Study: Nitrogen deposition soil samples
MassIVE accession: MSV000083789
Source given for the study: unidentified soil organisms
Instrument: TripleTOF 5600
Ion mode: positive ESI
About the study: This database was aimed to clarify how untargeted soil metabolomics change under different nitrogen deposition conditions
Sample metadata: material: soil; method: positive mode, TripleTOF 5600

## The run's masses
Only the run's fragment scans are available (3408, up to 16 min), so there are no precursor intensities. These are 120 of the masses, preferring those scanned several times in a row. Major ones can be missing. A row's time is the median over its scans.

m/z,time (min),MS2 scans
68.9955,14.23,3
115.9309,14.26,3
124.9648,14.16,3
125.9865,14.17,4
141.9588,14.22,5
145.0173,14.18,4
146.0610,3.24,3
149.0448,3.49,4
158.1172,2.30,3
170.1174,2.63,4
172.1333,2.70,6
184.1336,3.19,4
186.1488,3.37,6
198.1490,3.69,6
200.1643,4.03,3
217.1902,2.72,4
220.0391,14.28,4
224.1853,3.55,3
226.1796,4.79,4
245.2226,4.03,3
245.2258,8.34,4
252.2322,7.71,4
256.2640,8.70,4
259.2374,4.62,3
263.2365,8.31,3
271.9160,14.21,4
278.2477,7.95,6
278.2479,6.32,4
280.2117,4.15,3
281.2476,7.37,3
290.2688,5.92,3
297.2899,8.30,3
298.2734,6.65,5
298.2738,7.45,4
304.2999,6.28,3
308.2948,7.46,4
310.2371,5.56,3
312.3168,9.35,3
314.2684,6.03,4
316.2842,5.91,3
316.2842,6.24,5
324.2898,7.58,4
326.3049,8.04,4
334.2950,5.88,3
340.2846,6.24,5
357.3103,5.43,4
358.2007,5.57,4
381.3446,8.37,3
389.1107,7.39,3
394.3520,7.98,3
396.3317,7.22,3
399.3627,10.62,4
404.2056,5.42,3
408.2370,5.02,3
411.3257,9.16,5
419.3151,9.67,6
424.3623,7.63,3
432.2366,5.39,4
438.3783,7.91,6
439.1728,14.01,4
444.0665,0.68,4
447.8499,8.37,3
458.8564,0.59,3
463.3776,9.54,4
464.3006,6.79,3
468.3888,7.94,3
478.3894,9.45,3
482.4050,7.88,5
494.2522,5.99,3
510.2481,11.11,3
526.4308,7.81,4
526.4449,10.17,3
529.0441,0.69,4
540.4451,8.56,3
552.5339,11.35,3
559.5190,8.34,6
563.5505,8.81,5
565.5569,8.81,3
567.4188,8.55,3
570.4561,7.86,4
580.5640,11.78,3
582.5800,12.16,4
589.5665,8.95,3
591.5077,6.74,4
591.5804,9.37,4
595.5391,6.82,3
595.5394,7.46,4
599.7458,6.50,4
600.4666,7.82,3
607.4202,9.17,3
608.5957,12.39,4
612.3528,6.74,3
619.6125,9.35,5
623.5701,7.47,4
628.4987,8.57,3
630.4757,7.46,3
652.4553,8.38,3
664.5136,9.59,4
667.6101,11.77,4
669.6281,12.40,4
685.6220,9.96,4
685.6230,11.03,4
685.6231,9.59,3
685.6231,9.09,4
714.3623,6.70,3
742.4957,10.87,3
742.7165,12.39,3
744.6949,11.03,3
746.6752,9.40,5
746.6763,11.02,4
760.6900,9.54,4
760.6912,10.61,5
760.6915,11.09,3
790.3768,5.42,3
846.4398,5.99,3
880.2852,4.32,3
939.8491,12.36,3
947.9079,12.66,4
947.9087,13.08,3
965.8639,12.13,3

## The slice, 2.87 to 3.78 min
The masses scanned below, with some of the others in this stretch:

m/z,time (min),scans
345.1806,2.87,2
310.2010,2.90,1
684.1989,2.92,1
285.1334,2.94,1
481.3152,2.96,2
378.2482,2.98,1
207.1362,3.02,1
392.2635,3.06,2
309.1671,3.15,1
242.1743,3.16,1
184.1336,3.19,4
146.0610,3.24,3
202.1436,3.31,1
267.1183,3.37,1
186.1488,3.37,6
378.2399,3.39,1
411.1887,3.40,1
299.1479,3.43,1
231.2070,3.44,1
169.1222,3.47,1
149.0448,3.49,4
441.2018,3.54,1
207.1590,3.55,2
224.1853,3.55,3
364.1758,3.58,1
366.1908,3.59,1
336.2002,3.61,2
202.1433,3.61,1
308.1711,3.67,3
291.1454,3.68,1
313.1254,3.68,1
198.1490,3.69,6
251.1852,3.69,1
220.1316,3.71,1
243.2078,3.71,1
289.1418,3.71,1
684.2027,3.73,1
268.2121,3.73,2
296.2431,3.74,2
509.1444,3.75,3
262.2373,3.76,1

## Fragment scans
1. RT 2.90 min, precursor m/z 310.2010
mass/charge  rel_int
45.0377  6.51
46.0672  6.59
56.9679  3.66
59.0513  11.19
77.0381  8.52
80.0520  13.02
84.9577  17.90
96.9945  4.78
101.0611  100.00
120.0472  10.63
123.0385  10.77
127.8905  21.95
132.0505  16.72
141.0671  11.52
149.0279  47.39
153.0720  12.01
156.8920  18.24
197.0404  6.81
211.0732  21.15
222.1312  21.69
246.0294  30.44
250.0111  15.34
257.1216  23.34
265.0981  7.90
Tentative composition C17H28NO4+. Some main peaks are unassigned, so the spectrum may be mixed.

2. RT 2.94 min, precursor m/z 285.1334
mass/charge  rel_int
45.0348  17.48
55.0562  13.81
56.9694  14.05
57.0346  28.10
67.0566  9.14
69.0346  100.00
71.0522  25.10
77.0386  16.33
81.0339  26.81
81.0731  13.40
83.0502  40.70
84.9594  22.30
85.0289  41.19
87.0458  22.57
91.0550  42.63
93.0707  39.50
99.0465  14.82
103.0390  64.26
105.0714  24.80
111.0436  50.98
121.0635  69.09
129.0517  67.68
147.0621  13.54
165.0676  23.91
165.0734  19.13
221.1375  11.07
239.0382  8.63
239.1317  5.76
C14H21O6+; most likely C14H20O6 as [M+H]+. No structure assigned. (p = 0.96).
Candidates for C14H20O6 [M+H]+, with the chance of each:
  0.11 Cc1ccc(C2OCC(O)C(C(O)C(O)CO)O2)cc1
  0.09 Cc1ccc(C2OC(CO)C(O)C(C(O)CO)O2)cc1
  0.06 OCC(O)C1OCc2ccccc2COC1C(O)CO
  0.74 other
Fragment ions:
  111.0436 C6H7O2+
  103.0390 C4H7O3+
  93.0707 C7H9+
  91.0550 C7H7+
  85.0289 C4H5O2+
  83.0502 C5H7O+
  81.0339 C5H5O+
  77.0386 C6H5+
  69.0346 C4H5O+
  57.0346 C3H5O+

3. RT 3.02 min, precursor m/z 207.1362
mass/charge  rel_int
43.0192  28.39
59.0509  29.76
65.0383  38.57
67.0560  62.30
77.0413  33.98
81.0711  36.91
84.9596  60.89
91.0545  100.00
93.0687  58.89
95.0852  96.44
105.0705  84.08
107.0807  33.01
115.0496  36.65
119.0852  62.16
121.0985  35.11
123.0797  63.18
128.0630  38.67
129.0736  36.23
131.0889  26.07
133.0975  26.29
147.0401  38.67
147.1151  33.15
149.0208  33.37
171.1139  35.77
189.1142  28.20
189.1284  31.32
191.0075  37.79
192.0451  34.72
Tentative composition C13H19O2+. The call may need more than this one scan.

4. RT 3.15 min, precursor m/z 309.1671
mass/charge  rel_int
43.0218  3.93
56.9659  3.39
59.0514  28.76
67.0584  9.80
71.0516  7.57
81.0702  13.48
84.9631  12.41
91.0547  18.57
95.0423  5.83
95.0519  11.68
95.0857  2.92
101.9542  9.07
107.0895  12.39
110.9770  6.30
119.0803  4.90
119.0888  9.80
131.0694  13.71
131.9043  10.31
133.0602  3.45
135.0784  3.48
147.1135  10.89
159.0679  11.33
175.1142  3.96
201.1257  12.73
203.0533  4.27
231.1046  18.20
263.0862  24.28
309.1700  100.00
Tentative composition C15H26NaO5+.

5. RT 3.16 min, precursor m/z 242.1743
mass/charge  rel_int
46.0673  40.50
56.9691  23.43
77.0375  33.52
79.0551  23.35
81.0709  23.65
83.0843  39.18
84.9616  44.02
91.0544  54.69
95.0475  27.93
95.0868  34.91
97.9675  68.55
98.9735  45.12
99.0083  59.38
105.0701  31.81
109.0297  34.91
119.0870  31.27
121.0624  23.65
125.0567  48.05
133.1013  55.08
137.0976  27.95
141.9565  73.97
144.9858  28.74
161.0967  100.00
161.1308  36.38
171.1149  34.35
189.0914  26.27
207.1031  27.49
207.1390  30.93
Ion formula C13H24NO3+; adduct and structure open. Some main peaks are unassigned, so the spectrum may be mixed.

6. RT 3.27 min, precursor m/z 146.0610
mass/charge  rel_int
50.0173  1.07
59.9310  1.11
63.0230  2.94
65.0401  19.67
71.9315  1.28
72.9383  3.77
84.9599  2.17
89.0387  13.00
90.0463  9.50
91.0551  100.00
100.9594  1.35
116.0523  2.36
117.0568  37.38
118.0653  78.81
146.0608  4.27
Ion formula C9H8NO+; adduct and structure open. (p = 1.00).
Fragment ions:
  146.0608 C9H8NO+ (precursor)
  118.0653 C8H8N+ loss of CO
  117.0568 C8H7N+•
  91.0551 C7H7+ loss of C2HNO
  89.0387 C7H5+ loss of C2H3NO

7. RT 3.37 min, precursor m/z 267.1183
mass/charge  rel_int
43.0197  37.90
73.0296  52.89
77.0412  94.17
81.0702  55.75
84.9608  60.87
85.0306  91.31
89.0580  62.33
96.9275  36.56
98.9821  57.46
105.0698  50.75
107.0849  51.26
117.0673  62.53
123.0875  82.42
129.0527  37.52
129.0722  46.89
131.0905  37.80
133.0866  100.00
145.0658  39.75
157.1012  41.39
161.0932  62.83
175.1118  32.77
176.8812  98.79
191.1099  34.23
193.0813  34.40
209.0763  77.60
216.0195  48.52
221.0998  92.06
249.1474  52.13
Fragments with one fitting formula: 157.1012 C12H13+, 133.0866 C6H13O3+, 105.0698 C8H9+, 81.0702 C6H9+, 73.0296 C3H5O2+. Commonly read as 133.0866 (polyethylene glycol unit), though other structures fit. No confident formula. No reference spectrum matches.

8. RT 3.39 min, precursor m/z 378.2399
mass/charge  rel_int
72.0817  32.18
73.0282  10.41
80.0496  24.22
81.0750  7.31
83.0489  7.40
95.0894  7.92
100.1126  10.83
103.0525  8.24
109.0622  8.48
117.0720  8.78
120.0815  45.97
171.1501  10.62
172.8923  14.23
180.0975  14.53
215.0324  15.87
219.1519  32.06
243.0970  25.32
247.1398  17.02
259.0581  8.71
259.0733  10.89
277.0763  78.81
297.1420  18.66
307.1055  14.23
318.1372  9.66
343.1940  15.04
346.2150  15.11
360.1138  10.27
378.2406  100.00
Tentative composition C20H32N3O4+. A better scan would help confirm this.

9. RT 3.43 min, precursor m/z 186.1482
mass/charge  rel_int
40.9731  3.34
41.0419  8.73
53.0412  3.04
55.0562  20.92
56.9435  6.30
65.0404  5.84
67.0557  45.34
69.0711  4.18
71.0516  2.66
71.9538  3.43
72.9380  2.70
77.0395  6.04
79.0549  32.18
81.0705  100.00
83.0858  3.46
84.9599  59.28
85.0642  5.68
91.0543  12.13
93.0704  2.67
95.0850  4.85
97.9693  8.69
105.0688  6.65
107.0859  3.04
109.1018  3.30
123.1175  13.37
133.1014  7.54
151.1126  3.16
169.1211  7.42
Ion formula C10H20NO2+; adduct and structure open. (p = 1.00).
Fragment ions:
  133.1014 C10H13+ loss of 2 H2O + NH3
  123.1175 C9H15+ loss of CH5NO2
  95.0850 C7H11+ loss of C3H9NO2
  91.0543 C7H7+
  85.0642 C5H9O+
  81.0705 C6H9+
  79.0549 C6H7+
  77.0395 C6H5+
  69.0711 C5H9+

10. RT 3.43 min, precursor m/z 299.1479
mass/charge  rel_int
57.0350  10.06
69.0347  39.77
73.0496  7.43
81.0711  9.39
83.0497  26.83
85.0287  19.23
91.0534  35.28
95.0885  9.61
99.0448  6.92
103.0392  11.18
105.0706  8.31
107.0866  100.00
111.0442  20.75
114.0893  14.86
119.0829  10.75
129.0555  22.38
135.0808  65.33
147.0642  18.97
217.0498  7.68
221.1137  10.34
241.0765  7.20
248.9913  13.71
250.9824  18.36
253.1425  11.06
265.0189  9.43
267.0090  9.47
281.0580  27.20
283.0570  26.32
C15H23O6+; most likely C15H22O6 as [M+H]+. No structure assigned. (p = 0.91).
Candidates for C15H22O6 [M+H]+, with the chance of each:
  0.18 Cc1ccc(C2OC(CO)C(O)C(C(O)CO)O2)cc1C
  0.04 Cc1ccc(C2OCC(O)C(C(O)C(O)CO)O2)cc1C
  0.78 other
Fragment ions:
  253.1425 C14H21O4+ loss of CH2O2
  135.0808 C9H11O+
  129.0555 C6H9O3+
  111.0442 C6H7O2+
  107.0866 C8H11+
  105.0706 C8H9+
  103.0392 C4H7O3+
  99.0448 C5H7O2+
  91.0534 C7H7+
  85.0287 C4H5O2+
  83.0497 C5H7O+

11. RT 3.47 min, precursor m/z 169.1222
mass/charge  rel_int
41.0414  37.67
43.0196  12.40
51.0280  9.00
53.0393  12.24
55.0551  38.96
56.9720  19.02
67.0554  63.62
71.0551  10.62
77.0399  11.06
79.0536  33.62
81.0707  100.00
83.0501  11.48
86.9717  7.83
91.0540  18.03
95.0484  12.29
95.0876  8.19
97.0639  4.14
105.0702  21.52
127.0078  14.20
Ion formula C10H17O2+; adduct and structure open. (p = 1.00).
Fragment ions:
  105.0702 C8H9+
  97.0639 C6H9O+ loss of C4H8O
  95.0484 C6H7O+ loss of C4H10O
  91.0540 C7H7+
  83.0501 C5H7O+ loss of C5H10O
  81.0707 C6H9+ loss of C4H8O2
  79.0536 C6H7+ loss of C4H10O2
  67.0554 C5H7+
  55.0551 C4H7+
  53.0393 C4H5+

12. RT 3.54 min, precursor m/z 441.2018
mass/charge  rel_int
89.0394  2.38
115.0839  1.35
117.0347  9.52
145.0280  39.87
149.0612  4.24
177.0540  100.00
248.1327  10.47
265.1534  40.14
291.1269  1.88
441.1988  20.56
[M+H]+ of C24H28N2O6. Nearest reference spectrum Diferuloyl putrescine, COc1cc(C=CC(=O)NCCCCNC(=O)C=Cc2ccc(O)c(OC)c2)ccc1O; the fit is partial, so an isomer is as likely.
Fragment ions:
  441.1988 C24H29N2O6+ (precursor)
  265.1534 C14H21N2O3+
  177.0540 C10H9O3+
  145.0280 C9H5O2+
  117.0347 C8H5O+

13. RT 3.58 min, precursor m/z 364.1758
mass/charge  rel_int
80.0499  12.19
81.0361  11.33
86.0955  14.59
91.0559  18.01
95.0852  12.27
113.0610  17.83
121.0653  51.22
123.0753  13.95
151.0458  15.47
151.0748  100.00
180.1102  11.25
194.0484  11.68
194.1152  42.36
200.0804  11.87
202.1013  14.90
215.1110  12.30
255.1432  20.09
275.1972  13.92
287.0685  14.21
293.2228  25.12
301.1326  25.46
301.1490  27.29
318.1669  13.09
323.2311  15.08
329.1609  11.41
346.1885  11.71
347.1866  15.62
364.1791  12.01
C19H26NO6+; most likely C19H25NO6 as [M+H]+. No structure assigned.

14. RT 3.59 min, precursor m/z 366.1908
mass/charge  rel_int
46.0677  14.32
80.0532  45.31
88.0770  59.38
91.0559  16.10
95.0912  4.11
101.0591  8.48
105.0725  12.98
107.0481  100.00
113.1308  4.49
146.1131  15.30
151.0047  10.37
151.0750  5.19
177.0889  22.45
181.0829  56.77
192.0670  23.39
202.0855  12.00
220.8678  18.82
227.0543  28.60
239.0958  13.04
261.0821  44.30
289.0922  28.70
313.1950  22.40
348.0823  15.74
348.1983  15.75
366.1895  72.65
Tentative composition C19H28NO6+.

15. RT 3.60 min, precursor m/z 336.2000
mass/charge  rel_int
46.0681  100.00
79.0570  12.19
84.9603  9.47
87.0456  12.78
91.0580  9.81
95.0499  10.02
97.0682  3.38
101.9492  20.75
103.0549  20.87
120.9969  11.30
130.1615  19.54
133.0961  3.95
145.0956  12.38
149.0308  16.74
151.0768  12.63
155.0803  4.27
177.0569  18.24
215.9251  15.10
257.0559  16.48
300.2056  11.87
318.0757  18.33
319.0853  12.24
Fragments with one fitting formula: 103.0549 C8H7+, 95.0499 C6H7O+. No confident formula. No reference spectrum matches.

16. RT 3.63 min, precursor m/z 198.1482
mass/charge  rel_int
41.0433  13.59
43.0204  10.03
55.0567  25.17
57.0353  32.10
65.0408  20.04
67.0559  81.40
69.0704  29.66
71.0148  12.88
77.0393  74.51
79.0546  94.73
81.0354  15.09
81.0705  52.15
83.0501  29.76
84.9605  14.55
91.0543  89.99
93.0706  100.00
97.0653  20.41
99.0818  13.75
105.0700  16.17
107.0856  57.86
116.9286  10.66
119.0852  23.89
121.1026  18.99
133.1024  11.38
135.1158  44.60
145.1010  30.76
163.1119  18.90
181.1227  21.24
Ion formula C11H20NO2+; adduct and structure open. (p = 0.99).
Fragment ions:
  181.1227 C11H17O2+ loss of NH3
  163.1119 C11H15O+ loss of H2O + NH3
  145.1010 C11H13+ loss of 2 H2O + NH3
  133.1024 C10H13+
  119.0852 C9H11+
  107.0856 C8H11+ loss of C3H9NO2
  105.0700 C8H9+
  97.0653 C6H9O+
  93.0706 C7H9+
  91.0543 C7H7+
  83.0501 C5H7O+
  81.0705 C6H9+
  79.0546 C6H7+
  77.0393 C6H5+
  69.0704 C5H9+

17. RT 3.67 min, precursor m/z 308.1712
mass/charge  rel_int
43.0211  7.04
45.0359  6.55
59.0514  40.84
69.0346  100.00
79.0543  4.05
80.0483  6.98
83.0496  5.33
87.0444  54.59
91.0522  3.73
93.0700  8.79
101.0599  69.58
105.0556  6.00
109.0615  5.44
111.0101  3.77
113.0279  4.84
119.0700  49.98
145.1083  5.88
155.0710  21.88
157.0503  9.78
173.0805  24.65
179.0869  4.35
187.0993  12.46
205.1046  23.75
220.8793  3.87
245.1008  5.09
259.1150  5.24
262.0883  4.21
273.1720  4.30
C13H26NO7+; most likely C13H22O7 as [M+NH4]+. No structure assigned. (p = 0.97).
Candidates for C13H22O7 [M+NH4]+, with the chance of each:
  0.46 COC(=O)CC(C)OC(=O)CC(C)OC(=O)CC(C)O
  0.54 other
Fragment ions:
  245.1008 C11H17O6+
  187.0993 C12H13NO+•
  173.0805 C8H13O4+
  157.0503 C7H9O4+
  155.0710 C8H11O3+
  119.0700 C5H11O3+
  105.0556 C4H9O3+
  101.0599 C5H9O2+
  93.0700 C7H9+
  87.0444 C4H7O2+
  83.0496 C5H7O+
  79.0543 C6H7+
  69.0346 C4H5O+

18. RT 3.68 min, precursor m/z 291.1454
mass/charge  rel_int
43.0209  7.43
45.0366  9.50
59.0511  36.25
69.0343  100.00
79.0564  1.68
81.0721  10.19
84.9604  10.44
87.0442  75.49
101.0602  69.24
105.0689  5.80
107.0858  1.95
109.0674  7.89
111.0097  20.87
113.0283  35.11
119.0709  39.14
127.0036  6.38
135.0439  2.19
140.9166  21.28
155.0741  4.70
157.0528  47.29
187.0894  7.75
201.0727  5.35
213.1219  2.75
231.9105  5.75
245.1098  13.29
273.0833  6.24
Appears at about the same time as scan 17, and together they fit one molecule, C13H22O7, as [M+NH4]+ there and [M+H]+ here. Tentatively COC(=O)CC(C)OC(=O)CC(C)OC(=O)CC(C)O or a related isomer (C13H22O7, [M+H]+). (p = 0.51).
Candidates for C13H22O7 [M+H]+, with the chance of each:
  0.34 COC(=O)CC(C)OC(=O)CC(C)OC(=O)CC(C)O
  0.66 other
Fragment ions:
  127.0036 C5H3O4+
  119.0709 C5H11O3+
  101.0602 C5H9O2+
  87.0442 C4H7O2+
  69.0343 C4H5O+

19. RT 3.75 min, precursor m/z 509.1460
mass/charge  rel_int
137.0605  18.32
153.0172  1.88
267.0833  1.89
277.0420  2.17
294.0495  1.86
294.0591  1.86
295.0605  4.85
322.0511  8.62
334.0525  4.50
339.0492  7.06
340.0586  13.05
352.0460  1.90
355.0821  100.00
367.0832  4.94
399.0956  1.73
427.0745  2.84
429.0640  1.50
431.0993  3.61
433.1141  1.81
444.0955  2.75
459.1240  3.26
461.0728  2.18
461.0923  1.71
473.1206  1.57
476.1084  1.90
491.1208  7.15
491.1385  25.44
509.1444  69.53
C27H25O10+; most likely C27H24O10 as [M+H]+. No structure assigned. (p = 0.83).
Candidates for C27H24O10 [M+H]+, with the chance of each:
  0.14 COc1cc(C2c3c(cc(OC)c(O)c3OC)-c3oc4cc(O)cc(O)c4c(=O)c3C2CO)ccc1O
  0.86 other
Fragment ions:
  509.1444 C27H25O10+ (precursor)
  367.0832 C20H15O7+
  355.0821 C19H15O7+
  340.0586 C18H12O7+•
  339.0492 C18H11O7+
  295.0605 C17H11O5+
  137.0605 C8H9O2+

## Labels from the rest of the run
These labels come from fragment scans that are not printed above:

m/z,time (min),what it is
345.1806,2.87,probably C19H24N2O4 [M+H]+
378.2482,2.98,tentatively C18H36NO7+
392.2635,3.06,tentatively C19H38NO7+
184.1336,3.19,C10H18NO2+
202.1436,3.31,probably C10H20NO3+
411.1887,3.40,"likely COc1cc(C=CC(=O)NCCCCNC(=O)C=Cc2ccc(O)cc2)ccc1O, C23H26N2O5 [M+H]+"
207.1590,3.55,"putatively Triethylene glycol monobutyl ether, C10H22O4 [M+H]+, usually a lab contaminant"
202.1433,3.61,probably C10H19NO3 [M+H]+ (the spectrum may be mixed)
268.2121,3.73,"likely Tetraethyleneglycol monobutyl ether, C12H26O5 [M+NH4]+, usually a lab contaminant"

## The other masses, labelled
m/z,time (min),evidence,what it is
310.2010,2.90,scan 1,tentatively C17H28NO4+ (the spectrum may be mixed)
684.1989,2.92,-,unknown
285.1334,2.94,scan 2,probably C14H20O6 [M+H]+
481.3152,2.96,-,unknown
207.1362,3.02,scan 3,tentatively C13H19O2+
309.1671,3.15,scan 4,tentatively C15H26NaO5+
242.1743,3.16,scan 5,probably C13H24NO3+ (the spectrum may be mixed)
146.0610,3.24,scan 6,C9H8NO+
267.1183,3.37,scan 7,unknown
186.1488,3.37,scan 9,C10H20NO2+
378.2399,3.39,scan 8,tentatively C20H32N3O4+
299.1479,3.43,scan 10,probably C15H22O6 [M+H]+
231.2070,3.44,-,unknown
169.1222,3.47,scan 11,C10H17O2+
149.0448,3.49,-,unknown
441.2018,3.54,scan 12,"tentatively Diferuloyl putrescine or an isomer, C24H28N2O6 [M+H]+"
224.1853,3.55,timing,"probably [M+NH4]+ of the molecule that gives 207.1590 (putatively Triethylene glycol monobutyl ether), usually a lab contaminant"
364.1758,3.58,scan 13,probably C19H25NO6 [M+H]+
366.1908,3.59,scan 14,tentatively C19H28NO6+
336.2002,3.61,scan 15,unknown
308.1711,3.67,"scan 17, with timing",probably [M+NH4]+ of the molecule that gives 291.1454 (tentatively COC(=O)CC(C)OC(=O)CC(C)OC(=O)CC(C)O or an isomer)
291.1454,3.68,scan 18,"tentatively COC(=O)CC(C)OC(=O)CC(C)OC(=O)CC(C)O or an isomer, C13H22O7 [M+H]+"
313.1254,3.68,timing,probably [M+Na]+ of the molecule that gives 291.1454 (tentatively COC(=O)CC(C)OC(=O)CC(C)OC(=O)CC(C)O or an isomer)
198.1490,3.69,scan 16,C11H20NO2+
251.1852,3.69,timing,"probably [M+H]+ of the molecule that gives 268.2121 (likely Tetraethyleneglycol monobutyl ether), usually a lab contaminant"
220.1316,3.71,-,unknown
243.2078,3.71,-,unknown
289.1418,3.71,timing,"probably [M+K]+ of the molecule that gives 268.2121 (likely Tetraethyleneglycol monobutyl ether), usually a lab contaminant"
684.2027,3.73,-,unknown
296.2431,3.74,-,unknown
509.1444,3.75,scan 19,probably C27H24O10 [M+H]+
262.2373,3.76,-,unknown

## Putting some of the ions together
- At 3.55 min, 2 masses probably come from one molecule, putatively Triethylene glycol monobutyl ether (C10H22O4), usually a lab contaminant: 207.1590 [M+H]+ and 224.1853 [M+NH4]+.
- At 3.68 min, 3 masses probably come from one molecule, tentatively COC(=O)CC(C)OC(=O)CC(C)OC(=O)CC(C)O or an isomer (C13H22O7): 291.1454 [M+H]+, 313.1254 [M+Na]+ and 308.1711 [M+NH4]+.
- At 3.73 min, 3 masses probably come from one molecule, likely Tetraethyleneglycol monobutyl ether (C12H26O5), usually a lab contaminant: 268.2121 [M+NH4]+, 251.1852 [M+H]+ and 289.1418 [M+K]+.